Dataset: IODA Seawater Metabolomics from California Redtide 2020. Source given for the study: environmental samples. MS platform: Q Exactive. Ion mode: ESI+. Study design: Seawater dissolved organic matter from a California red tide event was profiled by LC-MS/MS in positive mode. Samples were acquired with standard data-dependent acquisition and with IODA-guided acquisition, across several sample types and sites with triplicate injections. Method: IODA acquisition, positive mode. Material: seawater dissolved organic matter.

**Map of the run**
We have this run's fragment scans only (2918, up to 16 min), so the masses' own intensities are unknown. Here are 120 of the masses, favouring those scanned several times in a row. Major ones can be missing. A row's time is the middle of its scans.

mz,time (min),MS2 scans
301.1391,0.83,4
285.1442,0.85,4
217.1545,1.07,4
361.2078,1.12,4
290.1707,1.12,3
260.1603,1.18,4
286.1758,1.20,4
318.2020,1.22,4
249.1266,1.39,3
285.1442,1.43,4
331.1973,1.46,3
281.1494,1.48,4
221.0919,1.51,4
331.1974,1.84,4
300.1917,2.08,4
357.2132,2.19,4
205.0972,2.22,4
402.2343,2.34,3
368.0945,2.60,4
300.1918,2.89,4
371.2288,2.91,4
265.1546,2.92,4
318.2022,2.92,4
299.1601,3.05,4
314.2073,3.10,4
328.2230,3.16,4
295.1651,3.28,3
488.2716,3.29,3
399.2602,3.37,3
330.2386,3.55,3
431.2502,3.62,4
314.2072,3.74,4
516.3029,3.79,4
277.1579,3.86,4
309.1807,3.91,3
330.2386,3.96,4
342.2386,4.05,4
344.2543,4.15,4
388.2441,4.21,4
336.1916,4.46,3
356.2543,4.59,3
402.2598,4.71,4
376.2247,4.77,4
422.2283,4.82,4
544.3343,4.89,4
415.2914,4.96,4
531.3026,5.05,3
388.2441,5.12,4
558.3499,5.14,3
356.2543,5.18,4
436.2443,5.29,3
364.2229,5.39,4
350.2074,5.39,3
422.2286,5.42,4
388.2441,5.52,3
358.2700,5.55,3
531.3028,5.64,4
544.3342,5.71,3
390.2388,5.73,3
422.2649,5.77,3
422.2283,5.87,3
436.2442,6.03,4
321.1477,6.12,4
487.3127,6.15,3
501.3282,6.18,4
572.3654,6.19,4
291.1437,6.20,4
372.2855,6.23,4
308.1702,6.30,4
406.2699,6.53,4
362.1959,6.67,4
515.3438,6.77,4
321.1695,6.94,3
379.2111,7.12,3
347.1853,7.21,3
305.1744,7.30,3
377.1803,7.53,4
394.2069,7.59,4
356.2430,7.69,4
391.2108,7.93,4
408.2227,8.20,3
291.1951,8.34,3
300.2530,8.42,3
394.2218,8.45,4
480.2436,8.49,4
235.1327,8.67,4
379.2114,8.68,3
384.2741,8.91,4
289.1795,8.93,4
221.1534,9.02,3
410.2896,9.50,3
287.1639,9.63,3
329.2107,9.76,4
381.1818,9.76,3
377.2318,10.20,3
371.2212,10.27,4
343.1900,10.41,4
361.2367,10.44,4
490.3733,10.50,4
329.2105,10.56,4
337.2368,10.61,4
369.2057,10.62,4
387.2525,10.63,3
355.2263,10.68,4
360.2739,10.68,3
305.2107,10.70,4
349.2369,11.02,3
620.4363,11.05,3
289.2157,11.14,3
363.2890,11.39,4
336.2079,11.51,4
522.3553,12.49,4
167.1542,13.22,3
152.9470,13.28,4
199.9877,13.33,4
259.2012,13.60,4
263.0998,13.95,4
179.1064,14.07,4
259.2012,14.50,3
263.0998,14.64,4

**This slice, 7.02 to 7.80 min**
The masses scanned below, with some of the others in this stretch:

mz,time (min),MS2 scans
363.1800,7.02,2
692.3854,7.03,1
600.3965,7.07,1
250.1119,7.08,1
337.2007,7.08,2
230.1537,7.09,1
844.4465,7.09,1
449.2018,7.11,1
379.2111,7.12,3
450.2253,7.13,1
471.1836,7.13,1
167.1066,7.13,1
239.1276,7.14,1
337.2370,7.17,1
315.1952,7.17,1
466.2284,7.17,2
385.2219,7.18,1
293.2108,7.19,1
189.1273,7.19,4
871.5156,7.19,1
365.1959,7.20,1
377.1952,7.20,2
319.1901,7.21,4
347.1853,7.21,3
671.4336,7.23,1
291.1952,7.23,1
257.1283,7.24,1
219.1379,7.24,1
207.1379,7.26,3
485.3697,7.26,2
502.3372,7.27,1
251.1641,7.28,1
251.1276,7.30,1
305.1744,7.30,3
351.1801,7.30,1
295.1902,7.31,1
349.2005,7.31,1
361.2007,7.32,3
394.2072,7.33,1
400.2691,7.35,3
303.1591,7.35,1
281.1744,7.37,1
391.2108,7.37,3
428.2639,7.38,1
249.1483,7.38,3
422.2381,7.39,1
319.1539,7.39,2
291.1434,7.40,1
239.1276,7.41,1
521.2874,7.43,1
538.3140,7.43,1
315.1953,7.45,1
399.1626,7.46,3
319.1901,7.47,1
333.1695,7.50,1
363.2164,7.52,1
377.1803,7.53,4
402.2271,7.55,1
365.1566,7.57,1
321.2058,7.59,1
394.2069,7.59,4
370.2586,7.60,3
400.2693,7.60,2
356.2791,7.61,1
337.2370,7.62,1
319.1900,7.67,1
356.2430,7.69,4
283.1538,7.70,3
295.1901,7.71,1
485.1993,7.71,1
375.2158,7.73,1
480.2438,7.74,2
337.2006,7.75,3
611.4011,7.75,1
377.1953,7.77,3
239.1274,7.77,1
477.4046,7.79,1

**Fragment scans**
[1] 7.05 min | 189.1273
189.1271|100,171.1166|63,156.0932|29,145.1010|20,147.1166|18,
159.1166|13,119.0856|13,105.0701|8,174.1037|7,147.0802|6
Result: Ion formula C13H17O+; adduct and structure open. (p = 1.00).
Peaks:
105.0701: C8H9+ (loss of C5H8O)
119.0856: C9H11+ (loss of C4H6O)
145.1010: C11H13+ (loss of C2H4O)
147.0802: C10H11O+ (loss of C3H6)
147.1166: C11H15+ (loss of C2H2O)
156.0932: C12H12+•
159.1166: C12H15+ (loss of CH2O)
171.1166: C13H15+ (loss of H2O)
174.1037: C12H14O+•
189.1271: precursor

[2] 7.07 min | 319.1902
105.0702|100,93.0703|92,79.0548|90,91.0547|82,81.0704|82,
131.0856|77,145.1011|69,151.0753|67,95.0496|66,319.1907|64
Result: Tentatively the lipid FA 18:6;O2 methyl ester (C19H26O4, [M+H]+). (p = 0.51).
Peaks:
79.0548: C6H7+
81.0704: C6H9+
91.0547: C7H7+
93.0703: C7H9+
95.0496: C6H7O+
105.0702: C8H9+
131.0856: C10H11+ (loss of C9H16O4)
145.1011: C11H13+ (loss of C8H14O4)
151.0753: C9H11O2+ (loss of C10H16O2)
319.1907: precursor

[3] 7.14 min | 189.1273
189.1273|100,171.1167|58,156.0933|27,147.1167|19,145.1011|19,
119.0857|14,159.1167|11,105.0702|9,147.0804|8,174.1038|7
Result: Ion formula C13H17O+; adduct and structure open. (p = 1.00).
Peaks:
105.0702: C8H9+ (loss of C5H8O)
119.0857: C9H11+ (loss of C4H6O)
145.1011: C11H13+ (loss of C2H4O)
147.0804: C10H11O+ (loss of C3H6)
147.1167: C11H15+ (loss of C2H2O)
156.0933: C12H12+•
159.1167: C12H15+ (loss of CH2O)
171.1167: C13H15+ (loss of H2O)
174.1038: C12H14O+•
189.1273: precursor

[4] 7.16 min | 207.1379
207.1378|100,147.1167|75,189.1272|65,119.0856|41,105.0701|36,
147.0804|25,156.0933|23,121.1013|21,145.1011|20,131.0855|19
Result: Ion formula C13H19O2+; adduct and structure open. May be an in-source fragment. (p = 1.00).
Peaks:
105.0701: C8H9+ (loss of C5H10O2)
119.0856: C9H11+ (loss of C4H8O2)
121.1013: C9H13+ (loss of C4H6O2)
131.0855: C10H11+ (loss of C3H8O2)
145.1011: C11H13+ (loss of C2H6O2)
147.0804: C10H11O+ (loss of C3H8O)
147.1167: C11H15+ (loss of C2H4O2)
156.0933: C12H12+•
189.1272: C13H17O+ (loss of H2O)
207.1378: precursor

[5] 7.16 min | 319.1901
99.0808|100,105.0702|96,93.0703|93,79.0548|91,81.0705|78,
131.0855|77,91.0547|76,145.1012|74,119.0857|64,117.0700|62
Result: Ion formula C19H27O4+; adduct and structure open. (p = 1.00).
Peaks:
79.0548: C6H7+
81.0705: C6H9+
91.0547: C7H7+
93.0703: C7H9+
99.0808: C6H11O+
105.0702: C8H9+
117.0700: C9H9+
119.0857: C9H11+
131.0855: C10H11+ (loss of C9H16O4)
145.1012: C11H13+ (loss of C8H14O4)

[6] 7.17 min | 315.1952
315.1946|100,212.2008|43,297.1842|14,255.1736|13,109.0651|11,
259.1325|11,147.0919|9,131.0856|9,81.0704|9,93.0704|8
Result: Ion formula C20H27O3+; adduct and structure open. (p = 1.00).
Peaks:
81.0704: C6H9+
93.0704: C7H9+
109.0651: C7H9O+
131.0856: C10H11+ (loss of C10H16O3)
255.1736: C18H23O+ (loss of C2H4O2)
259.1325: C16H19O3+ (loss of C4H8)
297.1842: C20H25O2+ (loss of H2O)
315.1946: precursor

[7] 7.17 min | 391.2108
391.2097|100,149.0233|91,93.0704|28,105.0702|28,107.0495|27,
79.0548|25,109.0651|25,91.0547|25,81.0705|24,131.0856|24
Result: By mass alone: 131.0856 C10H11+, 109.0651 C7H9O+, 107.0495 C7H7O+, 105.0702 C8H9+, 93.0704 C7H9+, 91.0547 C7H7+.

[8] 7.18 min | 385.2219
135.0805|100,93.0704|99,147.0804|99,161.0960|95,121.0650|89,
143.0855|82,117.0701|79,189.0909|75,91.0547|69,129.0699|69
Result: By mass alone: 143.0855 C11H11+, 135.0805 C9H11O+, 129.0699 C10H9+, 121.0650 C8H9O+, 117.0701 C9H9+, 93.0704 C7H9+, 91.0547 C7H7+.

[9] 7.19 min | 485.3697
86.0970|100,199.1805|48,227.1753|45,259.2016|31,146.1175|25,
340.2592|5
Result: [M+H]+ of C25H48N4O5; a weak lead is COC(=O)C(CC(C)C)NC(=O)C(CC(C)C)NC(=O)C(CC(C)C)NC(=O)C(N)CC(C)C or something close to it. (p = 0.51).
Ranked candidates for C25H48N4O5 [M+H]+:
COC(=O)C(CC(C)C)NC(=O)C(CC(C)C)NC(=O)C(CC(C)C)NC(=O)C(N)CC(C)C, p=0.34
something else, p=0.66
Peaks:
86.0970: C5H12N+
146.1175: C7H16NO2+
199.1805: C11H23N2O+
227.1753: C12H23N2O2+
259.2016: C13H27N2O3+
340.2592: C18H34N3O3+ (loss of C7H15NO2)

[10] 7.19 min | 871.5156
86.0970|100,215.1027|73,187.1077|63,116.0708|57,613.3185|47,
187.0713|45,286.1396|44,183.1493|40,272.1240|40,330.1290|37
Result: By mass alone: 116.0708 C5H10NO2+, 86.0970 C5H12N+.

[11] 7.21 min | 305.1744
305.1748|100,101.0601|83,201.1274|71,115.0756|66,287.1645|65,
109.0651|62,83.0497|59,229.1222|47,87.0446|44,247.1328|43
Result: Ion formula C18H25O4+; adduct and structure open. (p = 0.99).
Peaks:
83.0497: C5H7O+
87.0446: C4H7O2+
101.0601: C5H9O2+
109.0651: C7H9O+ (loss of C11H16O3)
115.0756: C6H11O2+ (loss of C12H14O2)
201.1274: C14H17O+ (loss of C4H8O3)
229.1222: C15H17O2+ (loss of C3H8O2)
247.1328: C15H19O3+ (loss of C3H6O)
287.1645: C18H23O3+ (loss of H2O)
305.1748: precursor

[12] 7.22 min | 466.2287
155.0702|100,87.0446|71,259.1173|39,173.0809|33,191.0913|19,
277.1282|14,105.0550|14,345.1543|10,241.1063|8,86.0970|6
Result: [M+NH4]+ of C20H32O11, probably CC(O)CC(=O)OC(C)CC(=O)OC(C)CC(=O)OC(C)CC(=O)OC(C)CC(=O)O. (p = 0.72).
Ranked candidates for C20H32O11 [M+NH4]+:
CC(O)CC(=O)OC(C)CC(=O)OC(C)CC(=O)OC(C)CC(=O)OC(C)CC(=O)O, p=0.72
something else, p=0.28
Peaks:
87.0446: C4H7O2+
105.0550: C4H9O3+
155.0702: C8H11O3+
173.0809: C8H13O4+
191.0913: C8H15O5+
241.1063: C12H17O5+
259.1173: C12H19O6+
277.1282: C12H21O7+ (loss of C8H15NO4)
345.1543: C16H25O8+ (loss of C4H11NO3)

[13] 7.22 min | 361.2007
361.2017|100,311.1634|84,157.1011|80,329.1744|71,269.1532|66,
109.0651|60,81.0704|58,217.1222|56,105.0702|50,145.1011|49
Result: Ion formula C21H29O5+; adduct and structure open. (p = 1.00).
Peaks:
81.0704: C6H9+
105.0702: C8H9+
109.0651: C7H9O+
145.1011: C11H13+
157.1011: C12H13+
217.1222: C14H17O2+ (loss of C7H12O3)
269.1532: C18H21O2+ (loss of C3H8O3)
329.1744: C20H25O4+ (loss of CH4O)
361.2017: precursor

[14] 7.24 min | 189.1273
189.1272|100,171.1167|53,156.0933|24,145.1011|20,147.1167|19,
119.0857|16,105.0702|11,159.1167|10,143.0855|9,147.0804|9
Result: Ion formula C13H17O+; adduct and structure open. (p = 1.00).
Peaks:
105.0702: C8H9+ (loss of C5H8O)
119.0857: C9H11+ (loss of C4H6O)
143.0855: C11H11+ (loss of C2H6O)
145.1011: C11H13+ (loss of C2H4O)
147.0804: C10H11O+ (loss of C3H6)
147.1167: C11H15+ (loss of C2H2O)
156.0933: C12H12+•
159.1167: C12H15+ (loss of CH2O)
171.1167: C13H15+ (loss of H2O)
189.1272: precursor

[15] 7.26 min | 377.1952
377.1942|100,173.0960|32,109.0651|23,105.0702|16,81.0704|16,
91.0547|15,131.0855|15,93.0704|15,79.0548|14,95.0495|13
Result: C21H29O6+; most likely C21H28O6 as [M+H]+. No structure assigned. (p = 0.73).
Peaks:
79.0548: C6H7+
81.0704: C6H9+
91.0547: C7H7+
93.0704: C7H9+
95.0495: C6H7O+
105.0702: C8H9+
109.0651: C7H9O+
131.0855: C10H11+
173.0960: C12H13O+
377.1942: precursor

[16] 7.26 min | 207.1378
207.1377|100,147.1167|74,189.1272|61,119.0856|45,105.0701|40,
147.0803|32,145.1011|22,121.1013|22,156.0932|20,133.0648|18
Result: C13H19O2+; most likely C13H18O2 as [M+H]+. No structure assigned. (p = 0.77).
Peaks:
105.0701: C8H9+ (loss of C5H10O2)
119.0856: C9H11+ (loss of C4H8O2)
121.1013: C9H13+ (loss of C4H6O2)
133.0648: C9H9O+ (loss of C4H10O)
145.1011: C11H13+ (loss of C2H6O2)
147.0803: C10H11O+ (loss of C3H8O)
147.1167: C11H15+ (loss of C2H4O2)
156.0932: C12H12+•
189.1272: C13H17O+ (loss of H2O)
207.1377: precursor

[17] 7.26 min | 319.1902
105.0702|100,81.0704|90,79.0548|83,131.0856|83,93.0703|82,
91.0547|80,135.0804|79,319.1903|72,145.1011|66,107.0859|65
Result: Ion formula C19H27O4+; adduct and structure open. (p = 1.00).
Peaks:
79.0548: C6H7+
81.0704: C6H9+
91.0547: C7H7+
93.0703: C7H9+
105.0702: C8H9+
107.0859: C8H11+
131.0856: C10H11+ (loss of C9H16O4)
135.0804: C9H11O+ (loss of C10H16O3)
145.1011: C11H13+ (loss of C8H14O4)
319.1903: precursor

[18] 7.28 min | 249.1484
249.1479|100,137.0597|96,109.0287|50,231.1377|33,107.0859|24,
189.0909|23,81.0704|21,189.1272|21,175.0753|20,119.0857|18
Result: C15H21O3+; most likely C15H20O3 as [M+H]+. No structure assigned. (p = 0.78).
Peaks:
81.0704: C6H9+ (loss of C9H12O3)
107.0859: C8H11+ (loss of C7H10O3)
109.0287: C6H5O2+ (loss of C9H16O)
119.0857: C9H11+ (loss of C6H10O3)
137.0597: C8H9O2+ (loss of C7H12O)
175.0753: C11H11O2+ (loss of C4H10O)
189.0909: C12H13O2+ (loss of C3H8O)
189.1272: C13H17O+ (loss of C2H4O2)
231.1377: C15H19O2+ (loss of H2O)
249.1479: precursor

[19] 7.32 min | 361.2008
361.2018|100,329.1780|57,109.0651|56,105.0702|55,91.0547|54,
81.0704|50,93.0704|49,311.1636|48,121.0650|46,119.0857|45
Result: Ion formula C21H29O5+; adduct and structure open. (p = 1.00).
Peaks:
81.0704: C6H9+
91.0547: C7H7+
93.0704: C7H9+
105.0702: C8H9+
109.0651: C7H9O+
119.0857: C9H11+
121.0650: C8H9O+
311.1636: C20H23O3+
361.2018: precursor

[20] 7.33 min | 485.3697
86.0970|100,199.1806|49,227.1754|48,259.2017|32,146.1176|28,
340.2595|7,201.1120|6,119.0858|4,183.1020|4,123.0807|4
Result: [M+H]+ of C25H48N4O5; a weak lead is COC(=O)C(CC(C)C)NC(=O)C(CC(C)C)NC(=O)C(CC(C)C)NC(=O)C(N)CC(C)C or something close to it. (p = 0.50).
Ranked candidates for C25H48N4O5 [M+H]+:
COC(=O)C(CC(C)C)NC(=O)C(CC(C)C)NC(=O)C(CC(C)C)NC(=O)C(N)CC(C)C, p=0.34
something else, p=0.66
Peaks:
86.0970: C5H12N+
119.0858: C9H11+
123.0807: C8H11O+
146.1176: C7H16NO2+
183.1020: C10H15O3+
199.1806: C11H23N2O+
201.1120: C10H17O4+
227.1754: C12H23N2O2+
259.2017: C13H27N2O3+
340.2595: C18H34N3O3+ (loss of C7H15NO2)

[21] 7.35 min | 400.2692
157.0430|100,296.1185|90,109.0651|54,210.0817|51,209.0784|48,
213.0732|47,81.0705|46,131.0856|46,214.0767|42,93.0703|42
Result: C21H38NO6+; most likely C21H34O6 as [M+NH4]+. No structure assigned. (p = 0.79).
Peaks:
81.0705: C6H9+
93.0703: C7H9+
109.0651: C7H9O+
131.0856: C10H11+

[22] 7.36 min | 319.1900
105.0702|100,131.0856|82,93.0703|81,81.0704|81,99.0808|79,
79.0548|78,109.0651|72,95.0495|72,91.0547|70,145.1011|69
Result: Tentatively the lipid FA 18:6;O2 methyl ester (C19H26O4, [M+H]+). (p = 0.51).
Peaks:
79.0548: C6H7+
81.0704: C6H9+
91.0547: C7H7+
93.0703: C7H9+
95.0495: C6H7O+
99.0808: C6H11O+
105.0702: C8H9+
109.0651: C7H9O+
131.0856: C10H11+ (loss of C9H16O4)
145.1011: C11H13+ (loss of C8H14O4)

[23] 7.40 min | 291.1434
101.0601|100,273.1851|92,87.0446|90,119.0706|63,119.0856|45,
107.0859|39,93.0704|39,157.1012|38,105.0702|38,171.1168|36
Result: Tentative composition C13H23O7+. (p = 0.77).
Peaks:
87.0446: C4H7O2+
93.0704: C7H9+ (loss of C6H14O7)
101.0601: C5H9O2+ (loss of C8H14O5)
105.0702: C8H9+
107.0859: C8H11+ (loss of C5H12O7)
119.0706: C5H11O3+ (loss of C8H12O4)
119.0856: C9H11+
157.1012: C12H13+

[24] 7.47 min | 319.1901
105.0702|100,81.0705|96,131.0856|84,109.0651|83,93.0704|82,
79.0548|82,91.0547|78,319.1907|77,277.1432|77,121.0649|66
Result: Tentatively the lipid FA 18:6;O2 methyl ester (C19H26O4, [M+H]+). (p = 0.50).
Peaks:
79.0548: C6H7+
81.0705: C6H9+
91.0547: C7H7+
93.0704: C7H9+
105.0702: C8H9+
109.0651: C7H9O+
121.0649: C8H9O+ (loss of C11H18O3)
131.0856: C10H11+ (loss of C9H16O4)
277.1432: C16H21O4+ (loss of C3H6)
319.1907: precursor

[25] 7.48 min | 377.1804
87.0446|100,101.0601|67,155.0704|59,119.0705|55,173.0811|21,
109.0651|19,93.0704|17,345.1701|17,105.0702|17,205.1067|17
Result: C17H29O9+; most likely C17H28O9 as [M+H]+. No structure assigned. (p = 0.88).
Ranked candidates for C17H28O9 [M+H]+:
COC(=O)CC(C)OC(=O)CC(C)OC(=O)CC(C)OC(=O)CC(C)O (in silico), p=0.06
COC(C)CC(=O)OC(C)CC(=O)OC(C)CC(=O)OC(C)CC(=O)O (in silico), p=0.04
something else, p=0.90
Peaks:
87.0446: C4H7O2+
93.0704: C7H9+
101.0601: C5H9O2+
105.0702: C8H9+
109.0651: C7H9O+
119.0705: C5H11O3+
155.0704: C8H11O3+
173.0811: C8H13O4+
205.1067: C9H17O5+ (loss of C8H12O4)

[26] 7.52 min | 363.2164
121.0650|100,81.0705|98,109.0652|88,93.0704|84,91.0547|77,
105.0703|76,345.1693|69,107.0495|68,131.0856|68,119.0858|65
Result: C21H31O5+; most likely C21H30O5 as [M+H]+. No structure assigned. (p = 0.74).
Peaks:
81.0705: C6H9+
91.0547: C7H7+
93.0704: C7H9+
105.0703: C8H9+
107.0495: C7H7O+
109.0652: C7H9O+
119.0858: C9H11+
121.0650: C8H9O+
131.0856: C10H11+

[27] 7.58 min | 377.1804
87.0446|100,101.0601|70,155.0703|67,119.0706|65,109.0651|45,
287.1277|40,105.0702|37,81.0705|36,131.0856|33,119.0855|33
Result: C17H29O9+; most likely C17H28O9 as [M+H]+. No structure assigned. (p = 0.86).
Ranked candidates for C17H28O9 [M+H]+:
COC(=O)CC(C)OC(=O)CC(C)OC(=O)CC(C)OC(=O)CC(C)O (in silico), p=0.06
COC(C)CC(=O)OC(C)CC(=O)OC(C)CC(=O)OC(C)CC(=O)O (in silico), p=0.04
something else, p=0.90
Peaks:
81.0705: C6H9+
87.0446: C4H7O2+
101.0601: C5H9O2+
105.0702: C8H9+
109.0651: C7H9O+
119.0706: C5H11O3+
119.0855: C9H11+
131.0856: C10H11+
155.0703: C8H11O3+
287.1277: C17H19O4+

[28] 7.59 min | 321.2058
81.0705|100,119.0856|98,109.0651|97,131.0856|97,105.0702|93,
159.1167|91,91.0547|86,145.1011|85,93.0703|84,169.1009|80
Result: C19H29O4+; most likely C19H28O4 as [M+H]+. No structure assigned. (p = 0.84).
Peaks:
81.0705: C6H9+
91.0547: C7H7+
93.0703: C7H9+
105.0702: C8H9+
109.0651: C7H9O+
119.0856: C9H11+
131.0856: C10H11+ (loss of C9H18O4)
145.1011: C11H13+ (loss of C8H16O4)
159.1167: C12H15+ (loss of C7H14O4)
169.1009: C13H13+

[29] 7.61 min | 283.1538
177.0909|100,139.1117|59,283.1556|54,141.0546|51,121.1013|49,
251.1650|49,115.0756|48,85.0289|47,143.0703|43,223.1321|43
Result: C15H23O5+; most likely C15H22O5 as [M+H]+. No structure assigned. (p = 0.78).
Ranked candidates for C15H22O5 [M+H]+:
artemisinin, CC1CCC2C(C)C(=O)OC3OC4(C)CCC1C32OO4, p=0.12
something else, p=0.88
Peaks:
85.0289: C4H5O2+ (loss of C11H18O3)
115.0756: C6H11O2+ (loss of C9H12O3)
121.1013: C9H13+ (loss of C6H10O5)
139.1117: C9H15O+ (loss of C6H8O4)
141.0546: C7H9O3+ (loss of C8H14O2)
143.0703: C7H11O3+ (loss of C8H12O2)
177.0909: C11H13O2+ (loss of C4H10O3)
283.1556: precursor

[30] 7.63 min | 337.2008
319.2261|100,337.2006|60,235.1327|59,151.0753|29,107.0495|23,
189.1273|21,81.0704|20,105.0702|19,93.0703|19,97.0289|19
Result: C19H29O5+; most likely C19H28O5 as [M+H]+. No structure assigned. (p = 0.77).
Peaks:
81.0704: C6H9+
93.0703: C7H9+
97.0289: C5H5O2+
105.0702: C8H9+
107.0495: C7H7O+
151.0753: C9H11O2+ (loss of C10H18O3)
189.1273: C13H17O+ (loss of C6H12O4)
235.1327: C14H19O3+ (loss of C5H10O2)
337.2006: precursor

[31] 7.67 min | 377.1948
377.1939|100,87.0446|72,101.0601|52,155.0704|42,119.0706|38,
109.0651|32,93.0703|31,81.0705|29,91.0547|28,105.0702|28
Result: Ranked ion formulas (unconfirmed): C21H29O6+, score 0.56. Top candidate: [M+H]+ of C21H28O6. Assuming C21H29O6+: fragments: 155.0704 C8H11O3+, 119.0706 C5H11O3+, 109.0651 C7H9O+, 105.0702 C8H9+, 101.0601 C5H9O2+, 93.0703 C7H9+, 91.0547 C7H7+, 87.0446 C4H7O2+, 81.0705 C6H9+.

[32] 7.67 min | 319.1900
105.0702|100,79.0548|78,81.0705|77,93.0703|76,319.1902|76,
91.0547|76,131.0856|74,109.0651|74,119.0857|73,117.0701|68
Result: Tentatively the lipid FA 18:6;O2 methyl ester (C19H26O4, [M+H]+). (p = 0.51).
Peaks:
79.0548: C6H7+
81.0705: C6H9+
91.0547: C7H7+
93.0703: C7H9+
105.0702: C8H9+
109.0651: C7H9O+
117.0701: C9H9+
119.0857: C9H11+
131.0856: C10H11+ (loss of C9H16O4)
319.1902: precursor

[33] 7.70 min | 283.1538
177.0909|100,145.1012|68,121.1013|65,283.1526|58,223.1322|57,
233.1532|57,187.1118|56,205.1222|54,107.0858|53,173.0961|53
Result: C15H23O5+; most likely C15H22O5 as [M+H]+. No structure assigned. (p = 0.87).
Peaks:
107.0858: C8H11+ (loss of C7H12O5)
121.1013: C9H13+ (loss of C6H10O5)
145.1012: C11H13+ (loss of C4H10O5)
173.0961: C12H13O+
177.0909: C11H13O2+ (loss of C4H10O3)
187.1118: C13H15O+
205.1222: C13H17O2+ (loss of C2H6O3)
223.1322: C13H19O3+ (loss of C2H4O2)
283.1526: precursor

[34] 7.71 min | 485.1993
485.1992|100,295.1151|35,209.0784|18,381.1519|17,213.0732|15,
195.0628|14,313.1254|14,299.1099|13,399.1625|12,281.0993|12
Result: No annotation.

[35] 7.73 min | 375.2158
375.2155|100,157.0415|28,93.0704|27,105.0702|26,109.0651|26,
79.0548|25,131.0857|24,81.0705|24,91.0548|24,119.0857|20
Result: Ion formula C22H31O5+; adduct and structure open. (p = 1.00).
Peaks:
79.0548: C6H7+
81.0705: C6H9+
91.0548: C7H7+
93.0704: C7H9+
105.0702: C8H9+
109.0651: C7H9O+
119.0857: C9H11+
131.0857: C10H11+
375.2155: precursor

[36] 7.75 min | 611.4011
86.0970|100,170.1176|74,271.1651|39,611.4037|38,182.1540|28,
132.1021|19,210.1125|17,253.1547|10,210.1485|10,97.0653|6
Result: Ranked ion formulas (unconfirmed): C31H55N4O8+, score 0.24. By mass alone: 170.1176 C9H16NO2+, 132.1021 C6H14NO2+, 97.0653 C6H9O+, 86.0970 C5H12N+.

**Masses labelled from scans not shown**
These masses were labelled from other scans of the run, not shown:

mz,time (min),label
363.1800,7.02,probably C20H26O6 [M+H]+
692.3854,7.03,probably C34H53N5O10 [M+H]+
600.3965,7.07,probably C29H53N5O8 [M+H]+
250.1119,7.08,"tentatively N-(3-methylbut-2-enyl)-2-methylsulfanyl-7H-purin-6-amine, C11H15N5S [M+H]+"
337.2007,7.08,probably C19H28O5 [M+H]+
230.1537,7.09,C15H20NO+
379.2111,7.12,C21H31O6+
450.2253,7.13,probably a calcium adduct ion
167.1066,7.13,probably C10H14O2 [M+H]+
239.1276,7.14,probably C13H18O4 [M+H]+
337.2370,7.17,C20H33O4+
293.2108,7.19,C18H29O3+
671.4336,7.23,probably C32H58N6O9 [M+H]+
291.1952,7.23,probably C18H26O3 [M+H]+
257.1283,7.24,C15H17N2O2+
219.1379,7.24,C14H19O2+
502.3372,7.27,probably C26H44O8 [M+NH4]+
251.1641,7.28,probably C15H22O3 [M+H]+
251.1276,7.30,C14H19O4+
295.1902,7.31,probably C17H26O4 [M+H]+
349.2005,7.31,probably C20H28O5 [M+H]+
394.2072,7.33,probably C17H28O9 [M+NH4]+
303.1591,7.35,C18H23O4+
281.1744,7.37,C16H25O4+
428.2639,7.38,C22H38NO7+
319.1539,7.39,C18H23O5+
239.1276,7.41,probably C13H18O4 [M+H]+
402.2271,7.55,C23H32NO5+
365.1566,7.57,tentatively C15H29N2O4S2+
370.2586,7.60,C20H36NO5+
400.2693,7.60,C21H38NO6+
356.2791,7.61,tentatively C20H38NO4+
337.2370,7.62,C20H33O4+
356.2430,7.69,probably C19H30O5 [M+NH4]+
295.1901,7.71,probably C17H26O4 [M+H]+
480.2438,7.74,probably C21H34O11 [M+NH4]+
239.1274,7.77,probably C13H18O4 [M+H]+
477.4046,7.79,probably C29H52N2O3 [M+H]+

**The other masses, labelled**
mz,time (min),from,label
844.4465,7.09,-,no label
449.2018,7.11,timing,probably [M+H]+ of the molecule that gives 466.2284 (C20H32O11)
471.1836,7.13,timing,probably [M+Na]+ of the molecule that gives 466.2284 (C20H32O11)
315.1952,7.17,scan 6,C20H27O3+
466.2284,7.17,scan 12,"likely CC(O)CC(=O)OC(C)CC(=O)OC(C)CC(=O)OC(C)CC(=O)OC(C)CC(=O)O, C20H32O11 [M+NH4]+"
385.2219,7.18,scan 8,no label
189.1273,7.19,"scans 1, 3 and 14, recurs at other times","C13H17O+ (perhaps background, or a peak's tail)"
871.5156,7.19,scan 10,no label
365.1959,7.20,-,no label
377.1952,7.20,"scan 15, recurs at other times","probably C21H28O6 [M+H]+ (perhaps background, or a peak's tail)"
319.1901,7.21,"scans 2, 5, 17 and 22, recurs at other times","tentatively FA 18:6;O2 methyl ester, C19H26O4 [M+H]+ (perhaps background, or a peak's tail)"
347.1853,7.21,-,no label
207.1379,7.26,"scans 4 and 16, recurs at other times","probably C13H18O2 [M+H]+ (perhaps background, or a peak's tail)"
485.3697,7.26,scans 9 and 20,"tentatively COC(=O)C(CC(C)C)NC(=O)C(CC(C)C)NC(=O)C(CC(C)C)NC(=O)C(N)CC(C)C or an isomer, C25H48N4O5 [M+H]+"
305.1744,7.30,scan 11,C18H25O4+
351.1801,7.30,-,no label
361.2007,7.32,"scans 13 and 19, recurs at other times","C21H29O5+ (perhaps background, or a peak's tail)"
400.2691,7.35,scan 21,probably C21H34O6 [M+NH4]+
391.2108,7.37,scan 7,no label
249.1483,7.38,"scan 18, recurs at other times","probably C15H20O3 [M+H]+ (perhaps background, or a peak's tail)"
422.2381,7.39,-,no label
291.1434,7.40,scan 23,tentatively C13H23O7+
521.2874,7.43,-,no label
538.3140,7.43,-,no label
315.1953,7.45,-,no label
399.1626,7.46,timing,probably [M+Na]+ of the molecule that gives 377.1803 (C17H28O9)
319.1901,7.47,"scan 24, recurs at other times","tentatively FA 18:6;O2 methyl ester, C19H26O4 [M+H]+ (perhaps background, or a peak's tail)"
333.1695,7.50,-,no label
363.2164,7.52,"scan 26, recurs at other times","probably C21H30O5 [M+H]+ (perhaps background, or a peak's tail)"
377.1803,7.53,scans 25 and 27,probably C17H28O9 [M+H]+
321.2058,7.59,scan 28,probably C19H28O4 [M+H]+
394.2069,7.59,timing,probably [M+NH4]+ of the molecule that gives 377.1803 (C17H28O9)
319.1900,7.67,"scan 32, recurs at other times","tentatively FA 18:6;O2 methyl ester, C19H26O4 [M+H]+ (perhaps background, or a peak's tail)"
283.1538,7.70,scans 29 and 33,probably C15H22O5 [M+H]+
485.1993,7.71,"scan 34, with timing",probably [M+Na]+ of the molecule that gives 480.2438 (C21H34O11)
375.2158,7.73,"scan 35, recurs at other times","C22H31O5+ (perhaps background, or a peak's tail)"
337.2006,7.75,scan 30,probably C19H28O5 [M+H]+
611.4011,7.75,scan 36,no label
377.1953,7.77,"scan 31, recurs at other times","no label (perhaps background, or a peak's tail)"

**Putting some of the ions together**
- At 7.17 min, 3 masses probably come from one molecule, likely CC(O)CC(=O)OC(C)CC(=O)OC(C)CC(=O)OC(C)CC(=O)OC(C)CC(=O)O (C20H32O11): 466.2284 [M+NH4]+, 449.2018 [M+H]+ and 471.1836 [M+Na]+.
- At 7.53 min, 3 masses probably come from one molecule, C17H28O9: 377.1803 [M+H]+, 399.1626 [M+Na]+ and 394.2069 [M+NH4]+.
- At 7.74 min, 2 masses probably come from one molecule, C21H34O11: 480.2438 [M+NH4]+ and 485.1993 [M+Na]+.